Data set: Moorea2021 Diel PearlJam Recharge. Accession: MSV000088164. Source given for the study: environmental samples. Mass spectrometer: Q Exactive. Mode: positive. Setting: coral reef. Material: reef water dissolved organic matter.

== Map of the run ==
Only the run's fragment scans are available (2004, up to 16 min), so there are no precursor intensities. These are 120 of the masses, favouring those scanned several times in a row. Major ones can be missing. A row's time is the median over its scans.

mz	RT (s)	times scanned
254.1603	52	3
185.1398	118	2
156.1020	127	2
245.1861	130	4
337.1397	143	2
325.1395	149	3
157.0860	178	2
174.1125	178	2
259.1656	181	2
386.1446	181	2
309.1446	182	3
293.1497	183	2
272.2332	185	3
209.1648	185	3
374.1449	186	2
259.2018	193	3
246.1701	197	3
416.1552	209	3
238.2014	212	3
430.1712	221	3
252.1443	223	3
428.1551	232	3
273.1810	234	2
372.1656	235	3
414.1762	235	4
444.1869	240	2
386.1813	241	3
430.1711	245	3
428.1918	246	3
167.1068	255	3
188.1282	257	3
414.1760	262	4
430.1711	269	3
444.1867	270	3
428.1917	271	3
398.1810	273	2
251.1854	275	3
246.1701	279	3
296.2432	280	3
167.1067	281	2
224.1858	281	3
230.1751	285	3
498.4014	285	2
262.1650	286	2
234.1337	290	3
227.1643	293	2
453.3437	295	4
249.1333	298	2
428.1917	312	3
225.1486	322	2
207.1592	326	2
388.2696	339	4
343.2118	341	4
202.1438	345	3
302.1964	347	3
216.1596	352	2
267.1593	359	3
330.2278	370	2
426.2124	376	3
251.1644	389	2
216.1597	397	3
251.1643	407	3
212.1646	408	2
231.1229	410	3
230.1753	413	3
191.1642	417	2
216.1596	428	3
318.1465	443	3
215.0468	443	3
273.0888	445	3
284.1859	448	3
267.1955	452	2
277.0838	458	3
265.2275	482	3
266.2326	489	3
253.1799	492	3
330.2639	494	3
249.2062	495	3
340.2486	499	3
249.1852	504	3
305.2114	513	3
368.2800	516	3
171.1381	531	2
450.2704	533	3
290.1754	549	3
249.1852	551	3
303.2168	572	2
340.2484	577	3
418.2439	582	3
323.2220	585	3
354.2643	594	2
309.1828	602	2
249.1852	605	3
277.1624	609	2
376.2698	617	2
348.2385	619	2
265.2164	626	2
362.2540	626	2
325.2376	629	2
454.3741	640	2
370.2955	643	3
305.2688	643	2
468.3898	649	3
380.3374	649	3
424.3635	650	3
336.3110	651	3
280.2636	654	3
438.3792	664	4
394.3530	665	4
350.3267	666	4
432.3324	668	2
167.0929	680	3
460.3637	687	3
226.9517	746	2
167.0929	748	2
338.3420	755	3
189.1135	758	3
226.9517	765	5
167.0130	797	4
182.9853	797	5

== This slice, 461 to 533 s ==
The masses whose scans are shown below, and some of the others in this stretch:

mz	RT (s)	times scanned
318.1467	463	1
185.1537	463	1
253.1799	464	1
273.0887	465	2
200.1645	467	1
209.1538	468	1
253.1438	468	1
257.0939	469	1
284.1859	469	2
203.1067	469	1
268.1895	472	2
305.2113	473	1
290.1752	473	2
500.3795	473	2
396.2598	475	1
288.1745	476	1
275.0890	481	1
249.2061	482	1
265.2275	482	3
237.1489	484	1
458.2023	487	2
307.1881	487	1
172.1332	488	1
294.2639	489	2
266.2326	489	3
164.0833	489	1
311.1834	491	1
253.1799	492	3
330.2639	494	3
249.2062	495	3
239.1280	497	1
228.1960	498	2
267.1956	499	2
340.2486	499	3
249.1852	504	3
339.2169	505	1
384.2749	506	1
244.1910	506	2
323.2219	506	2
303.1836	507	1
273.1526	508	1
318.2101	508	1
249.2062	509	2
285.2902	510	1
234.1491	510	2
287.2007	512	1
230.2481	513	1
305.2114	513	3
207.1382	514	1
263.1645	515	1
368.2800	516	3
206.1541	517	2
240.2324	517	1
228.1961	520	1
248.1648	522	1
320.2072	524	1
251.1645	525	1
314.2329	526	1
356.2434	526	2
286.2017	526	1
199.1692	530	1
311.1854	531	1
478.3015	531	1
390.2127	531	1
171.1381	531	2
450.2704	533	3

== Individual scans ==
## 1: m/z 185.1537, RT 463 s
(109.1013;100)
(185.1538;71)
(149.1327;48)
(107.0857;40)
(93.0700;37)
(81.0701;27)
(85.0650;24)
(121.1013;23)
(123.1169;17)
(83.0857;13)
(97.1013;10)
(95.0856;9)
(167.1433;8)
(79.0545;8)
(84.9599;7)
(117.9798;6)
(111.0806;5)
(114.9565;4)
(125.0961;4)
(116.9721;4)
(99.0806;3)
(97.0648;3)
Likely formula C11H20O2 ([M+H]+, ion C11H21O2+). Confidence 0.91.
Fragment ions: 79.0545 = C6H7+; 81.0701 = C6H9+; 83.0857 = C6H11+; 85.0650 = C5H9O+; 93.0700 = C7H9+; 95.0856 = C7H11+ (loss of C4H10O2); 97.1013 = C7H13+ (loss of C4H8O2); 107.0857 = C8H11+; 109.1013 = C8H13+ (loss of C3H8O2); 111.0806 = C7H11O+ (loss of C4H10O); 121.1013 = C9H13+; 123.1169 = C9H15+ (loss of C2H6O2); 125.0961 = C8H13O+ (loss of C3H8O); 149.1327 = C11H17+ (loss of 2 H2O); 167.1433 = C11H19O+ (loss of H2O); 185.1538 = C11H21O2+ (precursor)

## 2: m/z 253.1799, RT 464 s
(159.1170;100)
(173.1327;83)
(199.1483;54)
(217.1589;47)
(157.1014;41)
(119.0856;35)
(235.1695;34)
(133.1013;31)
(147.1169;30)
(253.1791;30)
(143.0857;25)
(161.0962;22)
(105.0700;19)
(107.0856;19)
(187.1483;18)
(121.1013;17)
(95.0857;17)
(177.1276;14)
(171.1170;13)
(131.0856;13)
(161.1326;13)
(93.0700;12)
The ion is C15H25O3+. Confidence 1.00.
Fragment ions: 93.0700 = C7H9+; 95.0857 = C7H11+; 105.0700 = C8H9+; 107.0856 = C8H11+; 119.0856 = C9H11+; 121.1013 = C9H13+; 131.0856 = C10H11+; 133.1013 = C10H13+; 147.1169 = C11H15+; 157.1014 = C12H13+; 159.1170 = C12H15+; 161.1326 = C12H17+ (loss of C3H8O3); 171.1170 = C13H15+; 173.1327 = C13H17+; 177.1276 = C12H17O+ (loss of C3H8O2); 187.1483 = C14H19+; 199.1483 = C15H19+ (loss of 3 H2O); 217.1589 = C15H21O+ (loss of 2 H2O); 235.1695 = C15H23O2+ (loss of H2O); 253.1791 = C15H25O3+ (precursor)

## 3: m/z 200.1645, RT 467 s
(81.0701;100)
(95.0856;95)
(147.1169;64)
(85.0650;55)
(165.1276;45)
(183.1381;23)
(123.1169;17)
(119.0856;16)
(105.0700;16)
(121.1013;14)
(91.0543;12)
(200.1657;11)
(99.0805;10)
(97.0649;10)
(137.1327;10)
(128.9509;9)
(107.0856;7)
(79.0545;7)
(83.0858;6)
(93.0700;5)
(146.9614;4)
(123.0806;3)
The ion is C11H22NO2+. Confidence 0.96.
Fragment ions: 79.0545 = C6H7+; 81.0701 = C6H9+; 83.0858 = C6H11+; 85.0650 = C5H9O+; 91.0543 = C7H7+; 93.0700 = C7H9+; 95.0856 = C7H11+; 97.0649 = C6H9O+; 99.0805 = C6H11O+; 105.0700 = C8H9+; 107.0856 = C8H11+; 119.0856 = C9H11+; 121.1013 = C9H13+; 123.1169 = C9H15+ (loss of C2H7NO2); 137.1327 = C10H17+ (loss of CH5NO2); 147.1169 = C11H15+ (loss of 2 H2O + NH3); 165.1276 = C11H17O+ (loss of H2O + NH3); 183.1381 = C11H19O2+ (loss of NH3); 200.1657 = C11H22NO2+ (precursor)

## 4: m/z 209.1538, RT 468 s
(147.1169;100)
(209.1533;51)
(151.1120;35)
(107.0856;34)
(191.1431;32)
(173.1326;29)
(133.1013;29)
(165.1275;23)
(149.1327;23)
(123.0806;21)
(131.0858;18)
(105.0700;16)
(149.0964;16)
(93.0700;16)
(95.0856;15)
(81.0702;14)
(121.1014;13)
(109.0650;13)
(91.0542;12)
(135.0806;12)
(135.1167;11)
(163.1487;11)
The ion is C13H21O2+. Confidence 1.00.
Fragment ions: 81.0702 = C6H9+; 91.0542 = C7H7+; 93.0700 = C7H9+; 95.0856 = C7H11+; 105.0700 = C8H9+; 107.0856 = C8H11+; 109.0650 = C7H9O+; 121.1014 = C9H13+ (loss of C4H8O2); 123.0806 = C8H11O+ (loss of C5H10O); 131.0858 = C10H11+; 133.1013 = C10H13+ (loss of C3H8O2); 135.0806 = C9H11O+ (loss of C4H10O); 135.1167 = C10H15+ (loss of C3H6O2); 147.1169 = C11H15+ (loss of C2H6O2); 149.0964 = C10H13O+ (loss of C3H8O); 149.1327 = C11H17+ (loss of C2H4O2); 151.1120 = C10H15O+ (loss of C3H6O); 163.1487 = C12H19+ (loss of CH2O2); 165.1275 = C11H17O+ (loss of C2H4O); 173.1326 = C13H17+ (loss of 2 H2O); 191.1431 = C13H19O+ (loss of H2O); 209.1533 = C13H21O2+ (precursor)

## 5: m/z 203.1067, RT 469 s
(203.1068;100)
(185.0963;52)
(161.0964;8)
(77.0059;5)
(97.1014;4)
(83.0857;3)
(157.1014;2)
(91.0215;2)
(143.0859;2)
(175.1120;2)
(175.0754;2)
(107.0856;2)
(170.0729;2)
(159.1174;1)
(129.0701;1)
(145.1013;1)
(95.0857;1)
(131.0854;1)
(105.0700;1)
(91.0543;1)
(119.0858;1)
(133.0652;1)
The ion is C13H15O2+. Confidence 1.00.
Fragment ions: 83.0857 = C6H11+; 143.0859 = C11H11+ (loss of C2H4O2); 157.1014 = C12H13+ (loss of CH2O2); 161.0964 = C11H13O+ (loss of C2H2O); 185.0963 = C13H13O+ (loss of H2O); 203.1068 = C13H15O2+ (precursor)

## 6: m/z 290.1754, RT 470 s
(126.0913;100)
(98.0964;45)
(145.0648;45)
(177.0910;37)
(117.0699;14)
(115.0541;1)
The ion is C17H24NO3+. Confidence 0.99.
Fragment ions: 98.0964 = C6H12N+; 117.0699 = C9H9+; 126.0913 = C7H12NO+; 145.0648 = C10H9O+; 177.0910 = C11H13O2+

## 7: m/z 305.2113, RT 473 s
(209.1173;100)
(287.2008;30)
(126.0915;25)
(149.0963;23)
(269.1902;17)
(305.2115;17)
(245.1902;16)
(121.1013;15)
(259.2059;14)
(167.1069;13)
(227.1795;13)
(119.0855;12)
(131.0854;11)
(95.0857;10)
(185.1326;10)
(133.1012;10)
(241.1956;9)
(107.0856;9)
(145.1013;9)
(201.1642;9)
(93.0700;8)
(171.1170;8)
The ion is C19H29O3+. Confidence 1.00.
Fragment ions: 93.0700 = C7H9+; 95.0857 = C7H11+; 107.0856 = C8H11+; 119.0855 = C9H11+; 121.1013 = C9H13+; 131.0854 = C10H11+; 133.1012 = C10H13+; 145.1013 = C11H13+; 149.0963 = C10H13O+; 167.1069 = C10H15O2+; 171.1170 = C13H15+; 185.1326 = C14H17+; 201.1642 = C15H21+; 209.1173 = C12H17O3+ (loss of C7H12); 227.1795 = C17H23+ (loss of C2H6O3); 241.1956 = C18H25+ (loss of CH2O2 + H2O); 245.1902 = C17H25O+ (loss of C2H4O2); 259.2059 = C18H27O+ (loss of CH2O2); 269.1902 = C19H25O+ (loss of 2 H2O); 287.2008 = C19H27O2+ (loss of H2O); 305.2115 = C19H29O3+ (precursor)

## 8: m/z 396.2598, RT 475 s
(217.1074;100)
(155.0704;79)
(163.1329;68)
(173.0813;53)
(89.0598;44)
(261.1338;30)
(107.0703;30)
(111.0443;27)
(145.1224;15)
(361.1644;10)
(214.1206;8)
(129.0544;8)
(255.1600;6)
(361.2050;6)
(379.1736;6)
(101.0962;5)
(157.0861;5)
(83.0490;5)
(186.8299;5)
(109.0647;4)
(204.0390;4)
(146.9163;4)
Likely formula C18H34O8 ([M+NH4]+, ion C18H38NO8+). Confidence 0.99.
Structure candidates for C18H34O8 [M+NH4]+, most likely first: CCCCOCCOCCOC(=O)CCCCC(=O)OCCOCCO (in silico), p=19%; something else, p=81%
Fragment ions: 83.0490 = C5H7O+; 89.0598 = C4H9O2+; 101.0962 = C6H13O+; 107.0703 = C4H11O3+; 109.0647 = C7H9O+; 111.0443 = C6H7O2+; 129.0544 = C6H9O3+; 145.1224 = C8H17O2+; 155.0704 = C8H11O3+; 157.0861 = C8H13O3+; 163.1329 = C8H19O3+; 173.0813 = C8H13O4+; 217.1074 = C10H17O5+

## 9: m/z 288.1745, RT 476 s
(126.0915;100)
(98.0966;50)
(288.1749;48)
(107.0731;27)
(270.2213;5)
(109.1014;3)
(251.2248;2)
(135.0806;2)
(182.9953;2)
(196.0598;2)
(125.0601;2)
Low-mass fragments fit 126.0915 C7H12NO+, 98.0966 C6H12N+. Formula candidates: C13H26N3O2S+, score 0.24. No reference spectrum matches.

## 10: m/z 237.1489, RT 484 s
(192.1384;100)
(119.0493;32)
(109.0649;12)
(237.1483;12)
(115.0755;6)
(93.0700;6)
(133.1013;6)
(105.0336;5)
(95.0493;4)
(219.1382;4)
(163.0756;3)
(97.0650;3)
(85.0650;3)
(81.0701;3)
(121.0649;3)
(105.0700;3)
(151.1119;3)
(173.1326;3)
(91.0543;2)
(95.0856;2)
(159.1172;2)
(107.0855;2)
Likely formula C14H20O3 ([M+H]+, ion C14H21O3+). Much of the strong signal is not assigned to this ion.

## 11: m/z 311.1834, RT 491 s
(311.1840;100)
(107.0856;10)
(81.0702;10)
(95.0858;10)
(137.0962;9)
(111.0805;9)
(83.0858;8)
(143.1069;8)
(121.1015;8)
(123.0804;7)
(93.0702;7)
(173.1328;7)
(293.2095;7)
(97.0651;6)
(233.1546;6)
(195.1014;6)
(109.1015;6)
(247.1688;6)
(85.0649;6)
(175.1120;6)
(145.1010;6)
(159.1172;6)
Tentative composition C15H28NaO5+. This ion alone may not settle the call. Confidence 0.89.
Fragment ions: 81.0702 = C6H9+; 83.0858 = C6H11+; 85.0649 = C5H9O+; 93.0702 = C7H9+; 95.0858 = C7H11+; 97.0651 = C6H9O+; 107.0856 = C8H11+; 109.1015 = C8H13+; 111.0805 = C7H11O+; 121.1015 = C9H13+; 123.0804 = C8H11O+; 137.0962 = C9H13O+; 143.1069 = C8H15O2+; 145.1010 = C11H13+; 159.1172 = C12H15+; 173.1328 = C13H17+; 175.1120 = C12H15O+; 233.1546 = C15H21O2+; 311.1840 = C15H28NaO5+ (precursor)

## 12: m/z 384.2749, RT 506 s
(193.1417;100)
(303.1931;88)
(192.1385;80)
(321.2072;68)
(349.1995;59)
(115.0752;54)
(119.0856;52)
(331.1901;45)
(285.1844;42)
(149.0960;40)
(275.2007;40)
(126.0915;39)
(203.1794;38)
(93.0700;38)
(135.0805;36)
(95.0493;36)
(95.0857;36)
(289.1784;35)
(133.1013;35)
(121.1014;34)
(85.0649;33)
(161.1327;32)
Tentative composition C21H38NO5+. Confidence 0.66.
Fragment ions: 85.0649 = C5H9O+; 93.0700 = C7H9+; 95.0493 = C6H7O+; 95.0857 = C7H11+; 115.0752 = C6H11O2+; 119.0856 = C9H11+; 121.1014 = C9H13+; 126.0915 = C7H12NO+; 133.1013 = C10H13+; 135.0805 = C9H11O+; 149.0960 = C10H13O+; 161.1327 = C12H17+; 192.1385 = C12H18NO+; 203.1794 = C15H23+; 275.2007 = C18H27O2+; 285.1844 = C19H25O2+; 321.2072 = C19H29O4+

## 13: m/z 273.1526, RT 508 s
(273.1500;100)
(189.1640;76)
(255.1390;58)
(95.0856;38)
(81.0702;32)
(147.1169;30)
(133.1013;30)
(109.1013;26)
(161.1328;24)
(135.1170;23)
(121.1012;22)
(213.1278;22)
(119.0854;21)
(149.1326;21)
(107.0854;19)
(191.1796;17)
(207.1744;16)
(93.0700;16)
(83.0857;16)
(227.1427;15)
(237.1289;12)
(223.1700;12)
Low-mass fragments fit 149.1326 C11H17+, 135.1170 C10H15+, 121.1012 C9H13+, 109.1013 C8H13+, 107.0854 C8H11+, 95.0856 C7H11+, 93.0700 C7H9+, 83.0857 C6H11+, 81.0702 C6H9+. No confident formula. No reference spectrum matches.

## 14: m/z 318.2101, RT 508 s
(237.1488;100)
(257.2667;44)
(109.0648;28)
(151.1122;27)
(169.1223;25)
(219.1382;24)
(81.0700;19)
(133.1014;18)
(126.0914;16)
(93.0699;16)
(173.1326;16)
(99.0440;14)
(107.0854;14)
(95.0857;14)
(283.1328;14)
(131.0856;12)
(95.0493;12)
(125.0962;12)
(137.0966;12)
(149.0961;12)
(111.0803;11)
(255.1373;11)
Low-mass fragments fit 169.1223 C10H17O2+, 126.0914 C7H12NO+, 125.0962 C8H13O+, 111.0803 C7H11O+, 109.0648 C7H9O+, 107.0854 C8H11+, 99.0440 C5H7O2+, 95.0857 C7H11+, 95.0493 C6H7O+, 93.0699 C7H9+, 81.0700 C6H9+. No confident formula. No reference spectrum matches.

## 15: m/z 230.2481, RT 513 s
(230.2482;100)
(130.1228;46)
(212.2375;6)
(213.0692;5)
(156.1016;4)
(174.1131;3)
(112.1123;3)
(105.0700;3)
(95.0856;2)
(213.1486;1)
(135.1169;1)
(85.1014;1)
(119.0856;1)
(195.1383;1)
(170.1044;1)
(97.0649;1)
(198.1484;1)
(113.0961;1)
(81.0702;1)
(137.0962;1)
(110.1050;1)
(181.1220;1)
Likely formula C14H31NO ([M+H]+, ion C14H32NO+). Confidence 0.90.
Fragment ions: 95.0856 = C7H11+; 112.1123 = C7H14N+; 130.1228 = C7H16NO+; 212.2375 = C14H30N+ (loss of H2O); 230.2482 = C14H32NO+ (precursor)

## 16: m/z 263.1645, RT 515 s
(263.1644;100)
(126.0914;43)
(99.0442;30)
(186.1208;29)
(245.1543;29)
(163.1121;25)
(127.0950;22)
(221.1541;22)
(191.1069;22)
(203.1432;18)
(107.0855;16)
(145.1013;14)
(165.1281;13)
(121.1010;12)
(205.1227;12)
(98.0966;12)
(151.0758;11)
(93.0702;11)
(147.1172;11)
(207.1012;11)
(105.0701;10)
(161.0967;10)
The ion is C16H23O3+. Confidence 1.00.
Fragment ions: 93.0702 = C7H9+; 99.0442 = C5H7O2+; 105.0701 = C8H9+; 107.0855 = C8H11+; 121.1010 = C9H13+; 145.1013 = C11H13+; 147.1172 = C11H15+; 151.0758 = C9H11O2+; 161.0967 = C11H13O+; 163.1121 = C11H15O+; 165.1281 = C11H17O+ (loss of C5H6O2); 191.1069 = C12H15O2+ (loss of C4H8O); 203.1432 = C14H19O+ (loss of C2H4O2); 205.1227 = C13H17O2+ (loss of C3H6O); 207.1012 = C12H15O3+ (loss of C4H8); 221.1541 = C14H21O2+ (loss of C2H2O); 245.1543 = C16H21O2+ (loss of H2O); 263.1644 = C16H23O3+ (precursor)

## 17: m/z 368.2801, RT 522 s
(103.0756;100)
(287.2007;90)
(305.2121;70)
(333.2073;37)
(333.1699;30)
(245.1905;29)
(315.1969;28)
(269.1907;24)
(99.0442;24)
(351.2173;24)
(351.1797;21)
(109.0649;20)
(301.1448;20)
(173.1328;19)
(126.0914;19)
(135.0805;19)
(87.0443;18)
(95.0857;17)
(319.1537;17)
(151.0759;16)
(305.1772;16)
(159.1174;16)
The ion is C21H38NO4+. Confidence 0.98.
Fragment ions: 87.0443 = C4H7O2+; 95.0857 = C7H11+; 99.0442 = C5H7O2+; 103.0756 = C5H11O2+; 109.0649 = C7H9O+; 126.0914 = C7H12NO+; 135.0805 = C9H11O+; 151.0759 = C9H11O2+; 159.1174 = C12H15+; 173.1328 = C13H17+; 269.1907 = C19H25O+; 287.2007 = C19H27O2+; 305.2121 = C19H29O3+

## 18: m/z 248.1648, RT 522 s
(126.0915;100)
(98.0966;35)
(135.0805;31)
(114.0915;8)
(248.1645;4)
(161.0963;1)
The ion is C15H22NO2+. Confidence 0.99.
Fragment ions: 98.0966 = C6H12N+; 114.0915 = C6H12NO+; 126.0915 = C7H12NO+; 135.0805 = C9H11O+; 248.1645 = C15H22NO2+ (precursor)

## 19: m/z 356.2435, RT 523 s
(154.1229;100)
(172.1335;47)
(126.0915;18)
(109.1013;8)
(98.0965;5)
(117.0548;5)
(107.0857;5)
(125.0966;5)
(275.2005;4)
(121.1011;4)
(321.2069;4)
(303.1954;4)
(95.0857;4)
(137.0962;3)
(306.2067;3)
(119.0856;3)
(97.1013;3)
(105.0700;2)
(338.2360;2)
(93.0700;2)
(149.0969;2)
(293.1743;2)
Likely formula C19H33NO5 ([M+H]+, ion C19H34NO5+). Confidence 0.88.
Fragment ions: 98.0965 = C6H12N+; 107.0857 = C8H11+; 109.1013 = C8H13+; 117.0548 = C5H9O3+; 125.0966 = C8H13O+; 126.0915 = C7H12NO+; 154.1229 = C9H16NO+; 172.1335 = C9H18NO2+; 275.2005 = C18H27O2+

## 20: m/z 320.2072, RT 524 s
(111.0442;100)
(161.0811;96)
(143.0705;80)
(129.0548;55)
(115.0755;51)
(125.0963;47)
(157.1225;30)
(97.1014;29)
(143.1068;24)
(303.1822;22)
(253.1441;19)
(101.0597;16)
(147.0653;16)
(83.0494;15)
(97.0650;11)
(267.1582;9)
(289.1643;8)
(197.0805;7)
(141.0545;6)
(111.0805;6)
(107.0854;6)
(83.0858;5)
The ion is C15H30NO6+. Confidence 1.00.
Fragment ions: 83.0494 = C5H7O+; 83.0858 = C6H11+; 97.0650 = C6H9O+; 97.1014 = C7H13+; 101.0597 = C5H9O2+; 107.0854 = C8H11+; 111.0442 = C6H7O2+; 111.0805 = C7H11O+; 115.0755 = C6H11O2+; 125.0963 = C8H13O+; 129.0548 = C6H9O3+; 141.0545 = C7H9O3+; 143.0705 = C7H11O3+; 143.1068 = C8H15O2+; 147.0653 = C6H11O4+; 157.1225 = C9H17O2+; 161.0811 = C7H13O4+; 253.1441 = C14H21O4+; 289.1643 = C14H25O6+ (loss of CH5N)

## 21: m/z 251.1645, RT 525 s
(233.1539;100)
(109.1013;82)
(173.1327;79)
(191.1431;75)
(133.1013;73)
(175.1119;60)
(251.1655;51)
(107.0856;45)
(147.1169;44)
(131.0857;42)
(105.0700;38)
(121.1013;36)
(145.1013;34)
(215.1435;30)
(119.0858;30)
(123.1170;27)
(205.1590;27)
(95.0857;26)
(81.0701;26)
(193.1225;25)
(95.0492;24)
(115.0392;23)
Level 3: related to the [M+H-H2O]+ ion of Walleminone, C=C1CC(O)C(O)C(C)C(=O)CC2C1CC2(C)C, with +O (+15.9949 Da). That gives C15H23O3+. The link is tentative.
Fragment ions: 81.0701 = C6H9+; 95.0492 = C6H7O+; 95.0857 = C7H11+; 105.0700 = C8H9+; 107.0856 = C8H11+; 109.1013 = C8H13+; 119.0858 = C9H11+; 121.1013 = C9H13+; 123.1170 = C9H15+; 131.0857 = C10H11+; 133.1013 = C10H13+; 145.1013 = C11H13+; 147.1169 = C11H15+; 173.1327 = C13H17+ (loss of C2H6O3); 175.1119 = C12H15O+ (loss of C3H8O2); 191.1431 = C13H19O+ (loss of C2H4O2); 193.1225 = C12H17O2+ (loss of C3H6O); 205.1590 = C14H21O+ (loss of CH2O2); 215.1435 = C15H19O+ (loss of 2 H2O); 233.1539 = C15H21O2+ (loss of H2O); 251.1655 = C15H23O3+ (precursor)

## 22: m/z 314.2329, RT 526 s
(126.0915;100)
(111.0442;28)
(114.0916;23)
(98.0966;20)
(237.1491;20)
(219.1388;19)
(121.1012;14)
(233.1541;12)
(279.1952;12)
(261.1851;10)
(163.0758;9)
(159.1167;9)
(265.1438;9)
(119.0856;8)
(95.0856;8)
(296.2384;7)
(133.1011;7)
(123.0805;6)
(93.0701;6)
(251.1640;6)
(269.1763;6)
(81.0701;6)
The ion is C17H32NO4+. Confidence 0.91.
Fragment ions: 81.0701 = C6H9+; 93.0701 = C7H9+; 95.0856 = C7H11+; 111.0442 = C6H7O2+; 119.0856 = C9H11+; 121.1012 = C9H13+; 123.0805 = C8H11O+; 133.1011 = C10H13+; 159.1167 = C12H15+; 163.0758 = C10H11O2+; 219.1388 = C14H19O2+; 233.1541 = C15H21O2+; 237.1491 = C14H21O3+; 251.1640 = C15H23O3+; 261.1851 = C17H25O2+ (loss of 2 H2O + NH3); 279.1952 = C17H27O3+ (loss of H2O + NH3)

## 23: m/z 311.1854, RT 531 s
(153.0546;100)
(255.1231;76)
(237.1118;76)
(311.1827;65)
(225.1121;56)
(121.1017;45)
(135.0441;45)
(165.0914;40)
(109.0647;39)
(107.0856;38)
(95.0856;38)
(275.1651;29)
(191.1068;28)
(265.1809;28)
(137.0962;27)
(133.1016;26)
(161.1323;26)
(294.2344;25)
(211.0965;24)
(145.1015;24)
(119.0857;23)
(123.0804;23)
The ion is C17H27O5+. Confidence 0.99.
Fragment ions: 95.0856 = C7H11+; 107.0856 = C8H11+; 109.0647 = C7H9O+; 119.0857 = C9H11+; 121.1017 = C9H13+; 123.0804 = C8H11O+; 133.1016 = C10H13+; 135.0441 = C8H7O2+; 137.0962 = C9H13O+; 145.1015 = C11H13+; 153.0546 = C8H9O3+; 161.1323 = C12H17+; 165.0914 = C10H13O2+; 191.1068 = C12H15O2+; 211.0965 = C11H15O4+; 225.1121 = C12H17O4+ (loss of C5H10O); 237.1118 = C13H17O4+ (loss of C4H10O); 255.1231 = C13H19O5+ (loss of C4H8); 265.1809 = C16H25O3+ (loss of CH2O2); 275.1651 = C17H23O3+ (loss of 2 H2O); 311.1827 = C17H27O5+ (precursor)

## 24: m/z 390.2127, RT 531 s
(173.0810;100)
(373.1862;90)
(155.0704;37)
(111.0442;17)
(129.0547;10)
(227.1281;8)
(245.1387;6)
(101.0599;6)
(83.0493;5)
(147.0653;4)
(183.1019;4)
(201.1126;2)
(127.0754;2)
Likely formula C18H28O8 ([M+NH4]+, ion C18H32NO8+). Confidence 1.00. Class: Carboxylic acids and derivatives.
Structure candidates for C18H28O8 [M+NH4]+, most likely first: O=C1CCCCC(=O)OCCOC(=O)CCCCC(=O)OCCCCO1 (in silico), p=11%; something else, p=89%
Fragment ions: 83.0493 = C5H7O+; 101.0599 = C5H9O2+; 111.0442 = C6H7O2+; 129.0547 = C6H9O3+; 147.0653 = C6H11O4+; 155.0704 = C8H11O3+; 173.0810 = C8H13O4+; 227.1281 = C12H19O4+; 245.1387 = C12H21O5+; 373.1862 = C18H29O8+ (loss of NH3)

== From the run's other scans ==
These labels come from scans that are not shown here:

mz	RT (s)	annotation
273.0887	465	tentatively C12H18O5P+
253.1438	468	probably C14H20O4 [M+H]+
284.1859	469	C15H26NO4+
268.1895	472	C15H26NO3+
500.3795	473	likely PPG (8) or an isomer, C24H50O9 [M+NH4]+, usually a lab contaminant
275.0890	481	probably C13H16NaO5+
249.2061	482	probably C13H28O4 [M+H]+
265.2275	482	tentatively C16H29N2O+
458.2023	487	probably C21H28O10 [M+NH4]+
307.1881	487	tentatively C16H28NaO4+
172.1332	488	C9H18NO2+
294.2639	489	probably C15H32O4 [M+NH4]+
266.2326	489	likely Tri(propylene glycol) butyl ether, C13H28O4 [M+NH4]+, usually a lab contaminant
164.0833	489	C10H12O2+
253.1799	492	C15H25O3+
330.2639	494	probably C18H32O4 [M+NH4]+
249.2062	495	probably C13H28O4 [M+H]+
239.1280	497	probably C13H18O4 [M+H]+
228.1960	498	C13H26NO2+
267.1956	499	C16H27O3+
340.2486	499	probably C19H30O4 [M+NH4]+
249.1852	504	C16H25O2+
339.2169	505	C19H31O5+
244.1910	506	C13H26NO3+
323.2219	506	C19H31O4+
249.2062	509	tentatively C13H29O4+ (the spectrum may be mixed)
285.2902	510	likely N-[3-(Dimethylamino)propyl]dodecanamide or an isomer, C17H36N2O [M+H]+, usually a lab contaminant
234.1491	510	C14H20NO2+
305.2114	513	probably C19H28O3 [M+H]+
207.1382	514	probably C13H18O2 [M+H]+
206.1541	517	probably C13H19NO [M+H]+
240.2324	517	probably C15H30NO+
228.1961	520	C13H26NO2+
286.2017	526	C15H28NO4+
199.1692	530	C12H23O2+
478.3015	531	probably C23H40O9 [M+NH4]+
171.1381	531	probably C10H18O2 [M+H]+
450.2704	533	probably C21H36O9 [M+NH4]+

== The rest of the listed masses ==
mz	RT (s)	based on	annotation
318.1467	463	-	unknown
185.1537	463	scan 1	probably C11H20O2 [M+H]+
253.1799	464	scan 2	C15H25O3+
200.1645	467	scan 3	C11H22NO2+
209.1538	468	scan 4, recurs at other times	C13H21O2+ (perhaps background, or a peak's tail)
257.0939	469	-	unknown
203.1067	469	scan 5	C13H15O2+
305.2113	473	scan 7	C19H29O3+
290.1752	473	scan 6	C17H24NO3+
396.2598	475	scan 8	probably C18H34O8 [M+NH4]+
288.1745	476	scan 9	unknown
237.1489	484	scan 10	probably C14H20O3 [M+H]+ (the spectrum may be mixed)
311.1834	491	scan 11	tentatively C15H28NaO5+
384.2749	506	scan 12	tentatively C21H38NO5+
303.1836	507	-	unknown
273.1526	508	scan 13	unknown
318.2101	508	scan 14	unknown
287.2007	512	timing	probably [M+H-H2O]+ of the molecule that gives 305.2114 (C19H28O3)
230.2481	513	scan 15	probably C14H31NO [M+H]+
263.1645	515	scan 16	C16H23O3+
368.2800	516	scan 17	C21H38NO4+
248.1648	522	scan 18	C15H22NO2+
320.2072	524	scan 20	C15H30NO6+
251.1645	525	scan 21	C15H23O3+
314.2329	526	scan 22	C17H32NO4+
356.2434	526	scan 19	probably C19H33NO5 [M+H]+
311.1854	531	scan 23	C17H27O5+
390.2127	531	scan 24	probably C18H28O8 [M+NH4]+

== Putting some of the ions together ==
- At 513 s, 2 masses probably come from one molecule, C19H28O3: 305.2114 [M+H]+ and 287.2007 [M+H-H2O]+.